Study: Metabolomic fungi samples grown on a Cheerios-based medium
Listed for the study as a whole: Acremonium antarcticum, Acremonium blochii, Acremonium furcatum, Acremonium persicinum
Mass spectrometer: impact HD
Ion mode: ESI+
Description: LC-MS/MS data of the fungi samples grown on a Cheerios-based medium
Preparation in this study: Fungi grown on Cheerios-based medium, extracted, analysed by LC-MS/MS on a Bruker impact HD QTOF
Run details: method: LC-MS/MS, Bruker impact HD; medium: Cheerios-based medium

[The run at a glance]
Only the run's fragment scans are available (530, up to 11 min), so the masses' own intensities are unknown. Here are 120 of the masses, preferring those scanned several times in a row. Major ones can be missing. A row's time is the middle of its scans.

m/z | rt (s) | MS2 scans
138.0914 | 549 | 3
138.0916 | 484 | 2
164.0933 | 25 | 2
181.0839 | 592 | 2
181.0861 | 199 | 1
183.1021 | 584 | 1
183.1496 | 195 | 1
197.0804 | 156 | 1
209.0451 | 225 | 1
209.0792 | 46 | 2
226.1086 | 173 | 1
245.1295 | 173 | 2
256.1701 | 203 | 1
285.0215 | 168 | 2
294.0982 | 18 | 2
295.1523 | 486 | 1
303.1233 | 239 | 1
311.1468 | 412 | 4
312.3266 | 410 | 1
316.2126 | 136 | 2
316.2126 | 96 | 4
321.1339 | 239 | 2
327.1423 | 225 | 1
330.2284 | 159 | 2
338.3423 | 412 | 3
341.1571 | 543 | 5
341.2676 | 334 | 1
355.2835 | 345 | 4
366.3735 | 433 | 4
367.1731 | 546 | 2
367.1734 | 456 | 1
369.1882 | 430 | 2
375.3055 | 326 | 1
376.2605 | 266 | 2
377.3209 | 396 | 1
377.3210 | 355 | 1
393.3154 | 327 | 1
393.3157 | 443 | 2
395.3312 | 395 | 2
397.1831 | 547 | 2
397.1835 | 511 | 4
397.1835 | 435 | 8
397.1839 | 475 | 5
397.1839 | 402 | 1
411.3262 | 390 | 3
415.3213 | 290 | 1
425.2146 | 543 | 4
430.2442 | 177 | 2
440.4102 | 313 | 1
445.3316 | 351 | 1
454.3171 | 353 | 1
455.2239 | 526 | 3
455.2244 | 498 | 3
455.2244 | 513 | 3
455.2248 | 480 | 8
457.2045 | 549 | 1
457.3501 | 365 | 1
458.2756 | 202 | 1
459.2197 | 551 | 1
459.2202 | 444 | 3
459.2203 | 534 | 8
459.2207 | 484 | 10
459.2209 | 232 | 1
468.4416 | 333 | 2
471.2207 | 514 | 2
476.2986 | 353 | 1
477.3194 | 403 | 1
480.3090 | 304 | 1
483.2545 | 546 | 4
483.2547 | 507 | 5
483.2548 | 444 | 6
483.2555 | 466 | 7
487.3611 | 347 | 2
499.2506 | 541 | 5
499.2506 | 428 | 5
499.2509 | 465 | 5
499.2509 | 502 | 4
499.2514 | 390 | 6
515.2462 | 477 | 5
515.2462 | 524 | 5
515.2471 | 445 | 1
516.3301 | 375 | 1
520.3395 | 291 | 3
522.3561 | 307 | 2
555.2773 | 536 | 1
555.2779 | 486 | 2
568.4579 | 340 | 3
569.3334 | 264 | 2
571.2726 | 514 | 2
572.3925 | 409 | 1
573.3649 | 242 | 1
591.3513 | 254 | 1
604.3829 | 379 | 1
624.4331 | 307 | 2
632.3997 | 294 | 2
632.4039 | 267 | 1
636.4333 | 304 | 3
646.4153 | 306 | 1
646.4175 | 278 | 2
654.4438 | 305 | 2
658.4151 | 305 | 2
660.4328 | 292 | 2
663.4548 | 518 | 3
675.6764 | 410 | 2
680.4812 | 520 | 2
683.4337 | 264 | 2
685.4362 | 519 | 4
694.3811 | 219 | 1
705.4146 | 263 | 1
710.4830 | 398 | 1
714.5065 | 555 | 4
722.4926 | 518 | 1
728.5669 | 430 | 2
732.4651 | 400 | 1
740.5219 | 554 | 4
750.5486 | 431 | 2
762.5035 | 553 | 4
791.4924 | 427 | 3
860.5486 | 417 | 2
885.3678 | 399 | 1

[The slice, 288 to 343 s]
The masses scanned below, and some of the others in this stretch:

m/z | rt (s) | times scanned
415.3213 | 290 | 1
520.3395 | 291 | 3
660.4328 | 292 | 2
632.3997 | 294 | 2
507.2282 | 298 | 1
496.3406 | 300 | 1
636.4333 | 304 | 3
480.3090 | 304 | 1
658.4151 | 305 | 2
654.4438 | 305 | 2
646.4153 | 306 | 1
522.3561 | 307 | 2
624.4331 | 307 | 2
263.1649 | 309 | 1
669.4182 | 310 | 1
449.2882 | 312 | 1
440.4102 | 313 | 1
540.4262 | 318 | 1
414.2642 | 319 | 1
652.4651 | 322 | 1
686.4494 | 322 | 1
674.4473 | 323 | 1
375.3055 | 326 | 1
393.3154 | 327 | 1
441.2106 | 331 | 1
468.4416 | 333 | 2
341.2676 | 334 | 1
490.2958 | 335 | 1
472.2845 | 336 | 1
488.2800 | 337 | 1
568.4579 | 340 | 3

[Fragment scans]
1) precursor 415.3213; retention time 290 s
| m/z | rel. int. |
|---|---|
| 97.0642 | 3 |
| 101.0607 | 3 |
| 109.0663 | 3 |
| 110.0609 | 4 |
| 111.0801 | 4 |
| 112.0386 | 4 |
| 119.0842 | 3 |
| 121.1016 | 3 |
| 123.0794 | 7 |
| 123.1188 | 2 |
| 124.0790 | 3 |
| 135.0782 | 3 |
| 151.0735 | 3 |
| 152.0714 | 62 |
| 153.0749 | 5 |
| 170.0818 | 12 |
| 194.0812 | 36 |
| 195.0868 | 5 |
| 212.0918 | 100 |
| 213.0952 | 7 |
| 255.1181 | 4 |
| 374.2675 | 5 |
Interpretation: Composition C27H43O3+; not identified further. This scan alone may not settle the call. Much of the strong signal is not assigned to this ion.

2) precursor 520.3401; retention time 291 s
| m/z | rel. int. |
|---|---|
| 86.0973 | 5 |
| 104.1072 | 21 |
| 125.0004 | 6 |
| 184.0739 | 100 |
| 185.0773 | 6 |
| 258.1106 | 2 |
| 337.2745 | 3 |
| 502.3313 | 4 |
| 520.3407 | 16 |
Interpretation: Fragments are those of a lysophosphatidylcholine. Mass fits LPC 18:2, C26H50NO7P, as [M+H]+.
Peak formulas, by exact mass:
- 520.3407: C26H51NO7P+ precursor
- 184.0739: C5H15NO4P+
- 125.0004: C2H6O4P+
- 104.1072: C5H14NO+
- 86.0973: C5H12N+

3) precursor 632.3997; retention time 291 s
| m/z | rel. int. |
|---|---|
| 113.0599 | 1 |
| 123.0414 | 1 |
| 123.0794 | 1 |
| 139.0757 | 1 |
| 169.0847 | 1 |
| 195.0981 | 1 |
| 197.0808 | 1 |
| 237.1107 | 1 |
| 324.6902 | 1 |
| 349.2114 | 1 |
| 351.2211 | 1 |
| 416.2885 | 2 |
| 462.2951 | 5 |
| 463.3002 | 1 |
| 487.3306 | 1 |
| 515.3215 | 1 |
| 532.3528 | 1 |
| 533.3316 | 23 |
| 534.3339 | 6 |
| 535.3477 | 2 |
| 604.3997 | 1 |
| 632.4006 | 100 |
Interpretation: Tentative composition C31H55N5NaO7+.
Structure candidates for C31H55N5O7 [M+Na]+, most likely first:
- CCCCCCCC1CC(=O)NCC(=O)NC(C(C)C)C(=O)NC(CC(C)C)C(=O)NC(C)C(=O)NC(C(C)C)C(=O)O1: 19%
- CCC(C)C1NC(=O)C(CC(C)C)OC(=O)C(C(C)C)NC(=O)C(C)NC(=O)C(C(C)CC)NC(=O)C(C(C)C)NC1=O (in silico): 3%
- not listed: 78%

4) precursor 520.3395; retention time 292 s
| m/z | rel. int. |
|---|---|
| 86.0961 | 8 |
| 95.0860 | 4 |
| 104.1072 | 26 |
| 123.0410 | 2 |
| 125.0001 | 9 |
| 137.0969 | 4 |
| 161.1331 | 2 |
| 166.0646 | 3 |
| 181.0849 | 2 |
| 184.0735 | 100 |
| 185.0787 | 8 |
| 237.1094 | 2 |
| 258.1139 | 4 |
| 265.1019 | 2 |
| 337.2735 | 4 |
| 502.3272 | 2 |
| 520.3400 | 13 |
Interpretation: LPC 18:2, C26H50NO7P, [M+H]+; lysophosphatidylcholine by its class-specific fragments.
Peak formulas, by exact mass:
- 520.3400: C26H51NO7P+ precursor
- 337.2735: C21H37O3+
- 184.0735: C5H15NO4P+
- 137.0969: C9H13O+
- 125.0001: C2H6O4P+
- 104.1072: C5H14NO+
- 86.0961: C5H12N+

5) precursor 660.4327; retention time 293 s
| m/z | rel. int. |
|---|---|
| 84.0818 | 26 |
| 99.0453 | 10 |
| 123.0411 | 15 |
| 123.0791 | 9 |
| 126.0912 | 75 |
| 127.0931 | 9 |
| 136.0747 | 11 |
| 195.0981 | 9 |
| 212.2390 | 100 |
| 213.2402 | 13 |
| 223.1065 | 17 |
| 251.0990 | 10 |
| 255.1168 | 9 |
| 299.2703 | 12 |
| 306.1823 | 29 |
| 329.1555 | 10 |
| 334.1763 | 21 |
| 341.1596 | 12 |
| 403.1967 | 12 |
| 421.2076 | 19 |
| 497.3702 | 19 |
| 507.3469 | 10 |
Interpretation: Fragments with one fitting formula: 99.0453 C5H7O2+, 84.0818 C5H10N+. No confident formula. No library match.

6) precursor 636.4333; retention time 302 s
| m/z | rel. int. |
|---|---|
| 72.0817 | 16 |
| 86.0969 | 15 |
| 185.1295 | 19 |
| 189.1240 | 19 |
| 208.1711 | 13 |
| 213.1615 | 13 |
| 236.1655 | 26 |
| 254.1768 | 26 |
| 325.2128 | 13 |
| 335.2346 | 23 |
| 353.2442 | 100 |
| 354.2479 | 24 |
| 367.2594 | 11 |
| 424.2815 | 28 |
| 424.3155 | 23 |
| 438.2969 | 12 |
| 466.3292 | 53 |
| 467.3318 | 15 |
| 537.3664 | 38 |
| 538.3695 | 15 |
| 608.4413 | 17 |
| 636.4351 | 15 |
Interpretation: C33H58N5O7+; most likely C33H57N5O7 as [M+H]+. No structure assigned.
Structure candidates for C33H57N5O7 [M+H]+, most likely first:
- CCCCCCC=CCC1CC(=O)NCC(=O)NC(C(C)C)C(=O)NC(CC(C)C)C(=O)NC(C)C(=O)NC(C(C)C)C(=O)O1 (in silico): 13%
- not listed: 87%
Peak formulas, by exact mass:
- 636.4351: C33H58N5O7+ precursor
- 608.4413: C32H58N5O6+
- 537.3664: C28H49N4O6+
- 466.3292: C25H44N3O5+
- 438.2969: C23H40N3O5+
- 424.2815: C22H38N3O5+
- 367.2594: C20H35N2O4+
- 353.2442: C19H33N2O4+
- 335.2346: C19H31N2O3+
- 325.2128: C17H29N2O4+
- 254.1768: C14H24NO3+
- 236.1655: C14H22NO2+
- 213.1615: C11H21N2O2+
- 208.1711: C13H22NO+
- 189.1240: C8H17N2O3+
- 185.1295: C9H17N2O2+
- 86.0969: C5H12N+
- 72.0817: C4H10N+

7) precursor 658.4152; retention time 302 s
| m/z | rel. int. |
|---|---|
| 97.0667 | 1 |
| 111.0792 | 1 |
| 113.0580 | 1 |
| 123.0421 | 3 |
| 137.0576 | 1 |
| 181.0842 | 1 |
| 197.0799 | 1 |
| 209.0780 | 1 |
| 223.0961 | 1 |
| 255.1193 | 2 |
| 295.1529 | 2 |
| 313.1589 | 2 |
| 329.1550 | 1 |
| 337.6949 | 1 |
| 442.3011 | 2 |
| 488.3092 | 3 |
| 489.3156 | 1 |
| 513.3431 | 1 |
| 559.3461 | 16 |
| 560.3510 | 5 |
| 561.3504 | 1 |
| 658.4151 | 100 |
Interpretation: Comes out with scan 6, and together they fit one molecule, C33H57N5O7, as [M+H]+ there and [M+Na]+ here. The ion is then C33H57N5NaO7+.
Peak formulas, by exact mass:
- 658.4151: C33H57N5NaO7+ precursor
- 559.3461: C28H48N4NaO6+
- 329.1550: C23H21O2+
- 181.0842: C8H14NaO3+
- 113.0580: C4H10NaO2+

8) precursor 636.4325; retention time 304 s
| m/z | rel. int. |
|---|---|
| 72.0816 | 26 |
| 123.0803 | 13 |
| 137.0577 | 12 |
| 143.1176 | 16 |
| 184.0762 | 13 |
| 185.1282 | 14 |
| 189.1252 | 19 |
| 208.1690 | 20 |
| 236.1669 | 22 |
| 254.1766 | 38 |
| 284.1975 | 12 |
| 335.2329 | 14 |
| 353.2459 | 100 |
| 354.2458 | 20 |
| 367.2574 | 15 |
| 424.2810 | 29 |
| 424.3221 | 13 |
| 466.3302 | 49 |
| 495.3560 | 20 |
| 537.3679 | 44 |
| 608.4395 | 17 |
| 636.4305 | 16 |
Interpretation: C33H58N5O7+; most likely C33H57N5O7 as [M+H]+. No structure assigned. Class: Peptidomimetics.
Structure candidates for C33H57N5O7 [M+H]+, most likely first:
- CCCCCCC=CCC1CC(=O)NCC(=O)NC(C(C)C)C(=O)NC(CC(C)C)C(=O)NC(C)C(=O)NC(C(C)C)C(=O)O1 (in silico): 13%
- not listed: 87%
Peak formulas, by exact mass:
- 636.4305: C33H58N5O7+ precursor
- 608.4395: C32H58N5O6+
- 537.3679: C28H49N4O6+
- 424.3221: C28H42NO2+
- 424.2810: C22H38N3O5+
- 335.2329: C19H31N2O3+
- 284.1975: C14H26N3O3+
- 254.1766: C14H24NO3+
- 208.1690: C13H22NO+
- 189.1252: C11H15N3+•
- 185.1282: C9H17N2O2+
- 184.0762: C12H10NO+
- 143.1176: C7H15N2O+
- 72.0816: C4H10N+

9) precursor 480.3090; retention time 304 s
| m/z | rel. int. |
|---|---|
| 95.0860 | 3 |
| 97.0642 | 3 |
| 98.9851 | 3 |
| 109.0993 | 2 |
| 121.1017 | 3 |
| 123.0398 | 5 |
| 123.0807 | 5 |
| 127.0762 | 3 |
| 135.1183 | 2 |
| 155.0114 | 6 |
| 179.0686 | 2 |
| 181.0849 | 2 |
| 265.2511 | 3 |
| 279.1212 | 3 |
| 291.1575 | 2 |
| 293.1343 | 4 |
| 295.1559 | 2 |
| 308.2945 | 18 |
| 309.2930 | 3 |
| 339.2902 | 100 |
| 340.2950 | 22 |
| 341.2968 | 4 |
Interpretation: Level 3: LPE 18:1 | C23H46NO7P | [M+H]+.
Peak formulas, by exact mass:
- 339.2902: C21H39O3+
- 308.2945: C20H38NO+
- 155.0114: C3H8O5P+

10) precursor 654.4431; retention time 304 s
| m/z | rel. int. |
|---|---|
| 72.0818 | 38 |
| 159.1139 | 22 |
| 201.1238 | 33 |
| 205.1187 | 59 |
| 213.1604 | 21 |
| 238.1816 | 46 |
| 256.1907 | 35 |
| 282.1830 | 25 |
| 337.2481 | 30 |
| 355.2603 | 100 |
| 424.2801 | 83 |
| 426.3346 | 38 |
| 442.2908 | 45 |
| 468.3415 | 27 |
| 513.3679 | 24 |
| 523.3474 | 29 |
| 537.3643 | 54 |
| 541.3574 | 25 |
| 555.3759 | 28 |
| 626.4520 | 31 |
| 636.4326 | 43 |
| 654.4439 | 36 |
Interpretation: C33H60N5O8+; most likely C33H59N5O8 as [M+H]+. No structure assigned.
Structure candidates for C33H59N5O8 [M+H]+, most likely first:
- CCCCCCCCCC1CC(=O)NCC(=O)NC(C(C)C)C(=O)NC(CC(C)C)C(=O)NC(CO)C(=O)NC(C(C)C)C(=O)O1 (in silico): 20%
- not listed: 80%
Peak formulas, by exact mass:
- 654.4439: C33H60N5O8+ precursor
- 636.4326: C33H58N5O7+
- 626.4520: C32H60N5O7+
- 555.3759: C28H51N4O7+
- 541.3574: C27H49N4O7+
- 537.3643: C28H49N4O6+
- 523.3474: C27H47N4O6+
- 355.2603: C19H35N2O4+
- 337.2481: C19H33N2O3+
- 256.1907: C14H26NO3+
- 238.1816: C14H24NO2+
- 213.1604: C11H21N2O2+
- 205.1187: C8H17N2O4+
- 201.1238: C9H17N2O3+
- 159.1139: C7H15N2O2+
- 72.0818: C4H10N+

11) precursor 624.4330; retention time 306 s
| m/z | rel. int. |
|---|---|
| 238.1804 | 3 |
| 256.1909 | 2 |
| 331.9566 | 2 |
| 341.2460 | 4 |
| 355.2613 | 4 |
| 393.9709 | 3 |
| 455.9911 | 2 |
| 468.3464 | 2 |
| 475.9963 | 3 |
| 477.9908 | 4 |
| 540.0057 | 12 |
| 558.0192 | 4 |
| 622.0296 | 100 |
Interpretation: Composition C32H58N5O7+; not identified further. This scan alone may not settle the call. Much of the strong signal is not assigned to this ion.

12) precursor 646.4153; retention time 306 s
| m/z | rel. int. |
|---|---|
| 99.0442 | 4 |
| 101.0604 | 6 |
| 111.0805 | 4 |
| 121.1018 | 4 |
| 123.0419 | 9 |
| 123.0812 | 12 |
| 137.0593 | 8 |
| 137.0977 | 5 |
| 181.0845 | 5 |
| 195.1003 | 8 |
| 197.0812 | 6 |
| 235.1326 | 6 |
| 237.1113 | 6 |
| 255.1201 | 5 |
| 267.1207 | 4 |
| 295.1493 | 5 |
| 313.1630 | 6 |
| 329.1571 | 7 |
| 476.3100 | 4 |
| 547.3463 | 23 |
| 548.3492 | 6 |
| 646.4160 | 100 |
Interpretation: Tentative composition C32H57N5NaO7+. Another ion of the same compound would help confirm this.
Peak formulas, by exact mass:
- 646.4160: C32H57N5NaO7+ precursor
- 235.1326: C14H19O3+
- 195.1003: C9H16NaO3+
- 181.0845: C8H14NaO3+
- 121.1018: C9H13+
- 111.0805: C7H11O+
- 101.0604: C5H9O2+
- 99.0442: C5H7O2+

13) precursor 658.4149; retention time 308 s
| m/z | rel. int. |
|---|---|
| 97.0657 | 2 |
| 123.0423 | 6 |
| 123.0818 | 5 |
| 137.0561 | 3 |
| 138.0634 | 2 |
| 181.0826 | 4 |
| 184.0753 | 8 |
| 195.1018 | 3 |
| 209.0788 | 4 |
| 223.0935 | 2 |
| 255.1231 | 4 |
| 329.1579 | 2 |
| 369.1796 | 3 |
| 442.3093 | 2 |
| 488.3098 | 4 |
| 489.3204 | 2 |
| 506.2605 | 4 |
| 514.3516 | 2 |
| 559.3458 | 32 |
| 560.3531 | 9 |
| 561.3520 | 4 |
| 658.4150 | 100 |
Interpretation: Elutes with scan 6, and together they fit one molecule, C33H57N5O7, as [M+H]+ there and [M+Na]+ here. So this ion is probably C33H57N5NaO7+.
Peak formulas, by exact mass:
- 658.4150: C33H57N5NaO7+ precursor
- 560.3531: C30H51NNaO7+
- 559.3458: C28H48N4NaO6+
- 195.1018: C11H15O3+
- 184.0753: C12H10NO+
- 181.0826: C5H13N2O5+
- 97.0657: C6H9O+

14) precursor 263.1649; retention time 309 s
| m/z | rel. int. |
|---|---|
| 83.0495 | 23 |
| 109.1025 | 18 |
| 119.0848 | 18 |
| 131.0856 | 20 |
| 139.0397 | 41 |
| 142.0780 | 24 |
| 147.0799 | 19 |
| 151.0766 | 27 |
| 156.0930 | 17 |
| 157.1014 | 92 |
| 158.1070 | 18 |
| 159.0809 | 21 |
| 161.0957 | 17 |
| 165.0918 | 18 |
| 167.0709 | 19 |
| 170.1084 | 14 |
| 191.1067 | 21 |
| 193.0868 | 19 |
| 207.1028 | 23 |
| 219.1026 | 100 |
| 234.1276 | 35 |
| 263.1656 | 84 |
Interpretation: C16H23O3+; most likely C16H22O3 as [M+H]+. No structure assigned.
Peak formulas, by exact mass:
- 263.1656: C16H23O3+ precursor
- 219.1026: C13H15O3+
- 207.1028: C12H15O3+
- 193.0868: C11H13O3+
- 191.1067: C12H15O2+
- 170.1084: C13H14+•
- 167.0709: C9H11O3+
- 165.0918: C10H13O2+
- 161.0957: C11H13O+
- 159.0809: C11H11O+
- 157.1014: C12H13+
- 156.0930: C12H12+•
- 151.0766: C9H11O2+
- 147.0799: C10H11O+
- 142.0780: C11H10+•
- 139.0397: C7H7O3+
- 131.0856: C10H11+
- 119.0848: C9H11+
- 109.1025: C8H13+
- 83.0495: C5H7O+

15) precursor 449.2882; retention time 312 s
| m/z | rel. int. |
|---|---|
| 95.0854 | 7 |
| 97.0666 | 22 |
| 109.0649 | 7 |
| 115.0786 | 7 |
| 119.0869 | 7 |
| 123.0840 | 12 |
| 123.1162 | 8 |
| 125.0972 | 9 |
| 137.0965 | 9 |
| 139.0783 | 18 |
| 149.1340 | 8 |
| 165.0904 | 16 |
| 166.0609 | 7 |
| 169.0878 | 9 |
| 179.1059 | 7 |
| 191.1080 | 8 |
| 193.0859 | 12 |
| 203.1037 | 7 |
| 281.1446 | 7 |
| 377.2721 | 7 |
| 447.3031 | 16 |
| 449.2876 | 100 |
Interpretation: Fragments with one fitting formula: 125.0972 C8H13O+, 95.0854 C7H11+. No confident formula. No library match.

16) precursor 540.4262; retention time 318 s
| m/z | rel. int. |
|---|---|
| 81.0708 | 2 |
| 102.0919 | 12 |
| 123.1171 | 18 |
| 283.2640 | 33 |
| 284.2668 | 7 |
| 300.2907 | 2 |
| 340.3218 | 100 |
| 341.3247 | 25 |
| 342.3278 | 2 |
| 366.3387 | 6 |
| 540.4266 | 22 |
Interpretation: C31H58NO6+; most likely C31H57NO6 as [M+H]+. No structure assigned.
Structure candidates for C31H57NO6 [M+H]+, most likely first:
- CCCCCCCCCCCCCCCC(=O)OCCN1C(C)(C)CC(OC(=O)CCC(=O)O)CC1(C)C (in silico): 23%
- not listed: 77%
Peak formulas, by exact mass:
- 540.4266: C31H58NO6+ precursor
- 366.3387: C23H44NO2+
- 340.3218: C21H42NO2+
- 283.2640: C18H35O2+
- 123.1171: C9H15+
- 102.0919: C5H12NO+

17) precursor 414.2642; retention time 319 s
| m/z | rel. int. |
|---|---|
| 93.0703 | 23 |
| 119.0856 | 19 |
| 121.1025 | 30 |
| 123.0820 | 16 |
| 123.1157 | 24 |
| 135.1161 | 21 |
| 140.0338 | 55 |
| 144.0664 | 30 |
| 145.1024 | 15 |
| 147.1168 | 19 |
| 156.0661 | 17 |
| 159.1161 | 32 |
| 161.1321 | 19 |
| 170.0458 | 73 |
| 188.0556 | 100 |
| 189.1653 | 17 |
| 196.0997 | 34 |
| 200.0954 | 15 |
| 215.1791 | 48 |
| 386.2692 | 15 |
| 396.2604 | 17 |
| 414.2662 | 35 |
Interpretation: C25H36NO4+; most likely C25H35NO4 as [M+H]+. No structure assigned.
Structure candidates for C25H35NO4 [M+H]+, most likely first:
- Phomasetin, CC=CC=CC1C(C)=CC2CC(C)CCC2C1(C)C(O)=C1C(=O)C(CO)N(C)C1=O: 48%
- Coniosetin, CC=CC=CC1C(C)=CC2CC(C)CCC2C1(C)C(O)=C1C(=O)C(C(C)O)N=C1O: 16%
- not listed: 36%
Peak formulas, by exact mass:
- 414.2662: C25H36NO4+ precursor
- 386.2692: C24H36NO3+
- 215.1791: C16H23+
- 189.1653: C14H21+
- 170.0458: C7H8NO4+
- 161.1321: C12H17+
- 159.1161: C12H15+
- 156.0661: C7H10NO3+
- 147.1168: C11H15+
- 145.1024: C11H13+
- 144.0664: C6H10NO3+
- 140.0338: C6H6NO3+
- 135.1161: C10H15+
- 119.0856: C9H11+
- 93.0703: C7H9+

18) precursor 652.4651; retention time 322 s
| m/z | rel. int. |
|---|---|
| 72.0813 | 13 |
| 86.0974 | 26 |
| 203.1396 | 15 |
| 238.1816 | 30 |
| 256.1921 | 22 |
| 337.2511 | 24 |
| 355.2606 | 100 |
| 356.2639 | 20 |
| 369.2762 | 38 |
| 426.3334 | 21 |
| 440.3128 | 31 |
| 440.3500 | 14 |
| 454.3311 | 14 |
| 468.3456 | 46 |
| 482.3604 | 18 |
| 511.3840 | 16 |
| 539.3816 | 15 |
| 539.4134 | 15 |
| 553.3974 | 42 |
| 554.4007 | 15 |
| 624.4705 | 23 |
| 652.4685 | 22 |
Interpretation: C34H62N5O7+; most likely C34H61N5O7 as [M+H]+. No structure assigned.
Peak formulas, by exact mass:
- 652.4685: C34H62N5O7+ precursor
- 624.4705: C33H62N5O6+
- 553.3974: C29H53N4O6+
- 539.3816: C28H51N4O6+
- 511.3840: C27H51N4O5+
- 482.3604: C26H48N3O5+
- 468.3456: C25H46N3O5+
- 454.3311: C24H44N3O5+
- 440.3500: C24H46N3O4+
- 440.3128: C23H42N3O5+
- 426.3334: C23H44N3O4+
- 369.2762: C20H37N2O4+
- 355.2606: C19H35N2O4+
- 256.1921: C14H26NO3+
- 238.1816: C14H24NO2+
- 203.1396: C9H19N2O3+
- 86.0974: C5H12N+
- 72.0813: C4H10N+

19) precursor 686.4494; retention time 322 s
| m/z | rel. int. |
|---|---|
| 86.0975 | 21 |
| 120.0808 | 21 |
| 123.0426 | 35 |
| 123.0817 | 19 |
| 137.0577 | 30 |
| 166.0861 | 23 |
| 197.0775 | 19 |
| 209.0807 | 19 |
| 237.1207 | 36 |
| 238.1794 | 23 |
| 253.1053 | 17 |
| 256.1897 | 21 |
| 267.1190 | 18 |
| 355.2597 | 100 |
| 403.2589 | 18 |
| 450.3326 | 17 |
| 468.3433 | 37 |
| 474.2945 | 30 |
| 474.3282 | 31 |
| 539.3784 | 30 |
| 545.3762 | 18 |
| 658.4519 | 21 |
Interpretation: Tentative composition C37H60N5O7+.
Structure candidates for C37H59N5O7 [M+H]+, most likely first:
- Chrysogeamide C, CCCCCCC(C)C1CC(=O)NCC(=O)NC(CC(C)C)C(=O)NC(CC(C)C)C(=O)NC(C)C(=O)NC(Cc2ccccc2)C(=O)O1: 36%
- CCCCC(C)CC(C)C1CC(=O)NCC(=O)NC(C(C)C)C(=O)NC(CC(C)C)C(=O)NC(C)C(=O)NC(Cc2ccccc2)C(=O)O1 (in silico): 3%
- not listed: 61%
Peak formulas, by exact mass:
- 658.4519: C36H60N5O6+
- 545.3762: C35H49N2O3+
- 474.3282: C22H44N5O6+
- 468.3433: C25H46N3O5+
- 450.3326: C25H44N3O4+
- 403.2589: C23H35N2O4+
- 355.2597: C19H35N2O4+
- 253.1053: C11H15N3O4+•
- 197.0775: C5H13N2O6+
- 166.0861: C9H12NO2+
- 120.0808: C8H10N+
- 86.0975: C5H12N+

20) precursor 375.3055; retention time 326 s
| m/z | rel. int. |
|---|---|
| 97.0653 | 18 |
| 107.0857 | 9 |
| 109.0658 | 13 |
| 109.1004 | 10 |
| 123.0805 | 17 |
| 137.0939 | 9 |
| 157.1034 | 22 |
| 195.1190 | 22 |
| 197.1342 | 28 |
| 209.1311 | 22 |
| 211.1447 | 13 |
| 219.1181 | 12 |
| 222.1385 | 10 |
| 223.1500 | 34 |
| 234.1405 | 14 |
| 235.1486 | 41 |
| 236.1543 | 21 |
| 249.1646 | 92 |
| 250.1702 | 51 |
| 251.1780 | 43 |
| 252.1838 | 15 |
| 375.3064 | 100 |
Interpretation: Tentative composition C28H39+. Another ion of the same compound would help confirm this.

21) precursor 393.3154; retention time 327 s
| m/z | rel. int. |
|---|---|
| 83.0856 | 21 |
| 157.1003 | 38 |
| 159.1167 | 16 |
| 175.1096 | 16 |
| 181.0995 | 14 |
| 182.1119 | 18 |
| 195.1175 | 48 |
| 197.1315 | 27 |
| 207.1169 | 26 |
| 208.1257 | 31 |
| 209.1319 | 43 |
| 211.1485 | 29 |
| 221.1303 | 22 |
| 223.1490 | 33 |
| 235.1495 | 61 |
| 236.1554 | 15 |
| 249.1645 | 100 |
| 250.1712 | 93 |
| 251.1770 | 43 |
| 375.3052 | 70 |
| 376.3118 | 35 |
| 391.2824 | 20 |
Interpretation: Tentative composition C28H41O+.
Peak formulas, by exact mass:
- 376.3118: C28H40+•
- 375.3052: C28H39+
- 250.1712: C19H22+•
- 249.1645: C19H21+
- 235.1495: C18H19+
- 223.1490: C17H19+
- 211.1485: C16H19+
- 209.1319: C16H17+
- 208.1257: C16H16+•
- 207.1169: C16H15+
- 195.1175: C15H15+
- 159.1167: C12H15+
- 83.0856: C6H11+

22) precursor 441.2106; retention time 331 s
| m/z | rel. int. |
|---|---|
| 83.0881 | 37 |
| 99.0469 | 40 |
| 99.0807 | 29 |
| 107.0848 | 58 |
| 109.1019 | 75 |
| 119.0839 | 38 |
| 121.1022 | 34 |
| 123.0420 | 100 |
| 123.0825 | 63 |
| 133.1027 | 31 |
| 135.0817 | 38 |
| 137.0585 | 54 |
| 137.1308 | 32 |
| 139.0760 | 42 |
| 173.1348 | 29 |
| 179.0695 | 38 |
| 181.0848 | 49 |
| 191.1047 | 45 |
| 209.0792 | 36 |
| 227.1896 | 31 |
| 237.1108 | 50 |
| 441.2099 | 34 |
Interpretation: C20H34NaO9+; most likely C20H34O9 as [M+Na]+. No structure assigned. This scan alone may not settle the call.
Peak formulas, by exact mass:
- 441.2099: C20H34NaO9+ precursor
- 191.1047: C10H16NaO2+
- 181.0848: C8H14NaO3+
- 179.0695: C10H11O3+
- 139.0760: C8H11O2+
- 135.0817: C9H11O+
- 121.1022: C9H13+
- 109.1019: C8H13+
- 107.0848: C8H11+
- 99.0807: C6H11O+

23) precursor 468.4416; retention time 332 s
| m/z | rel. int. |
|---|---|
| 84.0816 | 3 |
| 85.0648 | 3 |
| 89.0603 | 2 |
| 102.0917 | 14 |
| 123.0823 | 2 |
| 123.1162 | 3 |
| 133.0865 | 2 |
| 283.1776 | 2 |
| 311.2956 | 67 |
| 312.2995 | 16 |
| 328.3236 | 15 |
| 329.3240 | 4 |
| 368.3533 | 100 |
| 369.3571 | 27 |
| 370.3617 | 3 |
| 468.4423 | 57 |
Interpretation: [M+H]+ of C29H57NO3; a weak lead is CCCCCCCCCCCCCCCCCC(=O)OCCN1C(C)(C)CC(O)CC1(C)C or something close to it.
Peak formulas, by exact mass:
- 468.4423: C29H58NO3+ precursor
- 368.3533: C23H46NO2+
- 328.3236: C20H42NO2+
- 311.2956: C20H39O2+
- 102.0917: C5H12NO+

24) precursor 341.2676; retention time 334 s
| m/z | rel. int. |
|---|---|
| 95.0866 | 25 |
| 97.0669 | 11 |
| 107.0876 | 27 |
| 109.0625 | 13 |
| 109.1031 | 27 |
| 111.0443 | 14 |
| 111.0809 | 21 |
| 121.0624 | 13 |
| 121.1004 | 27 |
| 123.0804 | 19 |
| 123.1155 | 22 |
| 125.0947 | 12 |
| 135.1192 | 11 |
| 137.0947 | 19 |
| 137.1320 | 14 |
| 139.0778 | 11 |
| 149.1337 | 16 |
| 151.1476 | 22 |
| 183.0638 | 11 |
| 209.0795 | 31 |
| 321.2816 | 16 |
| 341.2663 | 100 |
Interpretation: Fragments with one fitting formula: 149.1337 C11H17+, 137.1320 C10H17+, 95.0866 C7H11+. No confident formula. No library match.

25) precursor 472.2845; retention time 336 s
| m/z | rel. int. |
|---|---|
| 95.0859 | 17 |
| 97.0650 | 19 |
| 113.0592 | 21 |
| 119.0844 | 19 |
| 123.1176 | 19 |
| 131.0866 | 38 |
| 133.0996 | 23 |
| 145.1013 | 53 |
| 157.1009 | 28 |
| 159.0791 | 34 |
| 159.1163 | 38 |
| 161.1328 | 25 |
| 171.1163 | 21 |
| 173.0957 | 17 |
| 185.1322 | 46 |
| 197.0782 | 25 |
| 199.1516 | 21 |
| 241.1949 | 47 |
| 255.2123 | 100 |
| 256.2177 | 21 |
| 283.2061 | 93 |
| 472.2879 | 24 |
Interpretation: Fragments with one fitting formula: 161.1328 C12H17+, 157.1009 C12H13+, 145.1013 C11H13+, 131.0866 C10H11+, 123.1176 C9H15+, 95.0859 C7H11+. No confident formula. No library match.

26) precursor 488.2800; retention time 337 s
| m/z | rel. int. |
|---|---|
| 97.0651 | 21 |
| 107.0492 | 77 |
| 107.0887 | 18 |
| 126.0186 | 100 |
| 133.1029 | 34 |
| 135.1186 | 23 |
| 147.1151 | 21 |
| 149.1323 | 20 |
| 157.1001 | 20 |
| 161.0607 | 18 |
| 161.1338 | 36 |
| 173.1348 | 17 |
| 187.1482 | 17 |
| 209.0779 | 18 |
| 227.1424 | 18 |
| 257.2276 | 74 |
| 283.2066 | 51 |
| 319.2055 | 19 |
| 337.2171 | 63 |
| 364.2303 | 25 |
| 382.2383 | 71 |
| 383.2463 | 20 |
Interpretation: Fragments with one fitting formula: 161.1338 C12H17+, 149.1323 C11H17+, 126.0186 C5H4NO3+. No confident formula. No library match.

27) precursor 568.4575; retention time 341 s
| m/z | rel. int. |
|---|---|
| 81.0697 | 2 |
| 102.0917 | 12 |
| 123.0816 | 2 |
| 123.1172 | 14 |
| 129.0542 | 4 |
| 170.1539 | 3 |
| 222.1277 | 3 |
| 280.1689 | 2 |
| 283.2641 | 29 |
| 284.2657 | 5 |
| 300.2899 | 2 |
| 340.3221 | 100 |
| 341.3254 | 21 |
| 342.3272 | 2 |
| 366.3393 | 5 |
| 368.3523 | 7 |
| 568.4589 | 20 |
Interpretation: C33H62NO6+; most likely C33H61NO6 as [M+H]+. No structure assigned. This scan alone may not settle the call.
Structure candidates for C33H61NO6 [M+H]+, most likely first:
- CCCCCCCCCCCCCCCCCC(=O)OCCN1C(C)(C)CC(OC(=O)CCC(=O)O)CC1(C)C (in silico): 15%
- not listed: 85%
Peak formulas, by exact mass:
- 568.4589: C33H62NO6+ precursor
- 368.3523: C23H46NO2+
- 366.3393: C23H44NO2+
- 340.3221: C21H42NO2+
- 283.2641: C18H35O2+
- 123.1172: C9H15+
- 102.0917: C5H12NO+

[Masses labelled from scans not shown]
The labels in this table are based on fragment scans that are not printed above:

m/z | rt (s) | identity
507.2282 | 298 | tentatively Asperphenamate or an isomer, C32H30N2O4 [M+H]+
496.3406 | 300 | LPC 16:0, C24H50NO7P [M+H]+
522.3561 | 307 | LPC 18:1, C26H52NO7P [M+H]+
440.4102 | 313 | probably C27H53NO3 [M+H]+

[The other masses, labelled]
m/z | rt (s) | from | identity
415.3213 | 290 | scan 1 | probably C27H43O3+ (the spectrum may be mixed)
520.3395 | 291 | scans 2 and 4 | LPC 18:2, C26H50NO7P [M+H]+
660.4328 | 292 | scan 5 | unknown
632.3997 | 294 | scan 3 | tentatively C31H55N5NaO7+
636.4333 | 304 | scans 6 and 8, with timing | probably [M+H]+ of the molecule that gives 658.4151 (C33H57N5O7)
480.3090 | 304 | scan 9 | LPE 18:1, C23H46NO7P [M+H]+
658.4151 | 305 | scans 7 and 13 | probably C33H57N5O7 [M+Na]+
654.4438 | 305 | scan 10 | probably C33H59N5O8 [M+H]+
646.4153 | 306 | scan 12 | tentatively C32H57N5NaO7+
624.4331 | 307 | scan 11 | probably C32H58N5O7+ (the spectrum may be mixed)
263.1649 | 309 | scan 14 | probably C16H22O3 [M+H]+
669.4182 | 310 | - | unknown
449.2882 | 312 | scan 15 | unknown
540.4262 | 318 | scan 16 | probably C31H57NO6 [M+H]+
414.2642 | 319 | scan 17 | probably C25H35NO4 [M+H]+
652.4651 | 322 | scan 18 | probably C34H61N5O7 [M+H]+
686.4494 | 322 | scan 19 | tentatively C37H60N5O7+
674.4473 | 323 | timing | probably [M+Na]+ of the molecule that gives 652.4651 (C34H61N5O7)
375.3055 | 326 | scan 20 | tentatively C28H39+
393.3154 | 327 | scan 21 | tentatively C28H41O+
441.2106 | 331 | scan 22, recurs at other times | probably C20H34O9 [M+Na]+ (perhaps background, or a peak's tail)
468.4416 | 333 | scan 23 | tentatively CCCCCCCCCCCCCCCCCC(=O)OCCN1C(C)(C)CC(O)CC1(C)C or an isomer, C29H57NO3 [M+H]+, usually a lab contaminant
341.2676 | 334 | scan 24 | unknown
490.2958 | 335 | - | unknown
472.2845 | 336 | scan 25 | unknown
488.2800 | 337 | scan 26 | unknown
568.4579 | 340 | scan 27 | probably C33H61NO6 [M+H]+

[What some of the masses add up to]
- At 305 s, 2 masses probably come from one molecule, C33H57N5O7: 658.4151 [M+Na]+ and 636.4333 [M+H]+.
- At 322 s, 2 masses probably come from one molecule, C34H61N5O7: 652.4651 [M+H]+ and 674.4473 [M+Na]+.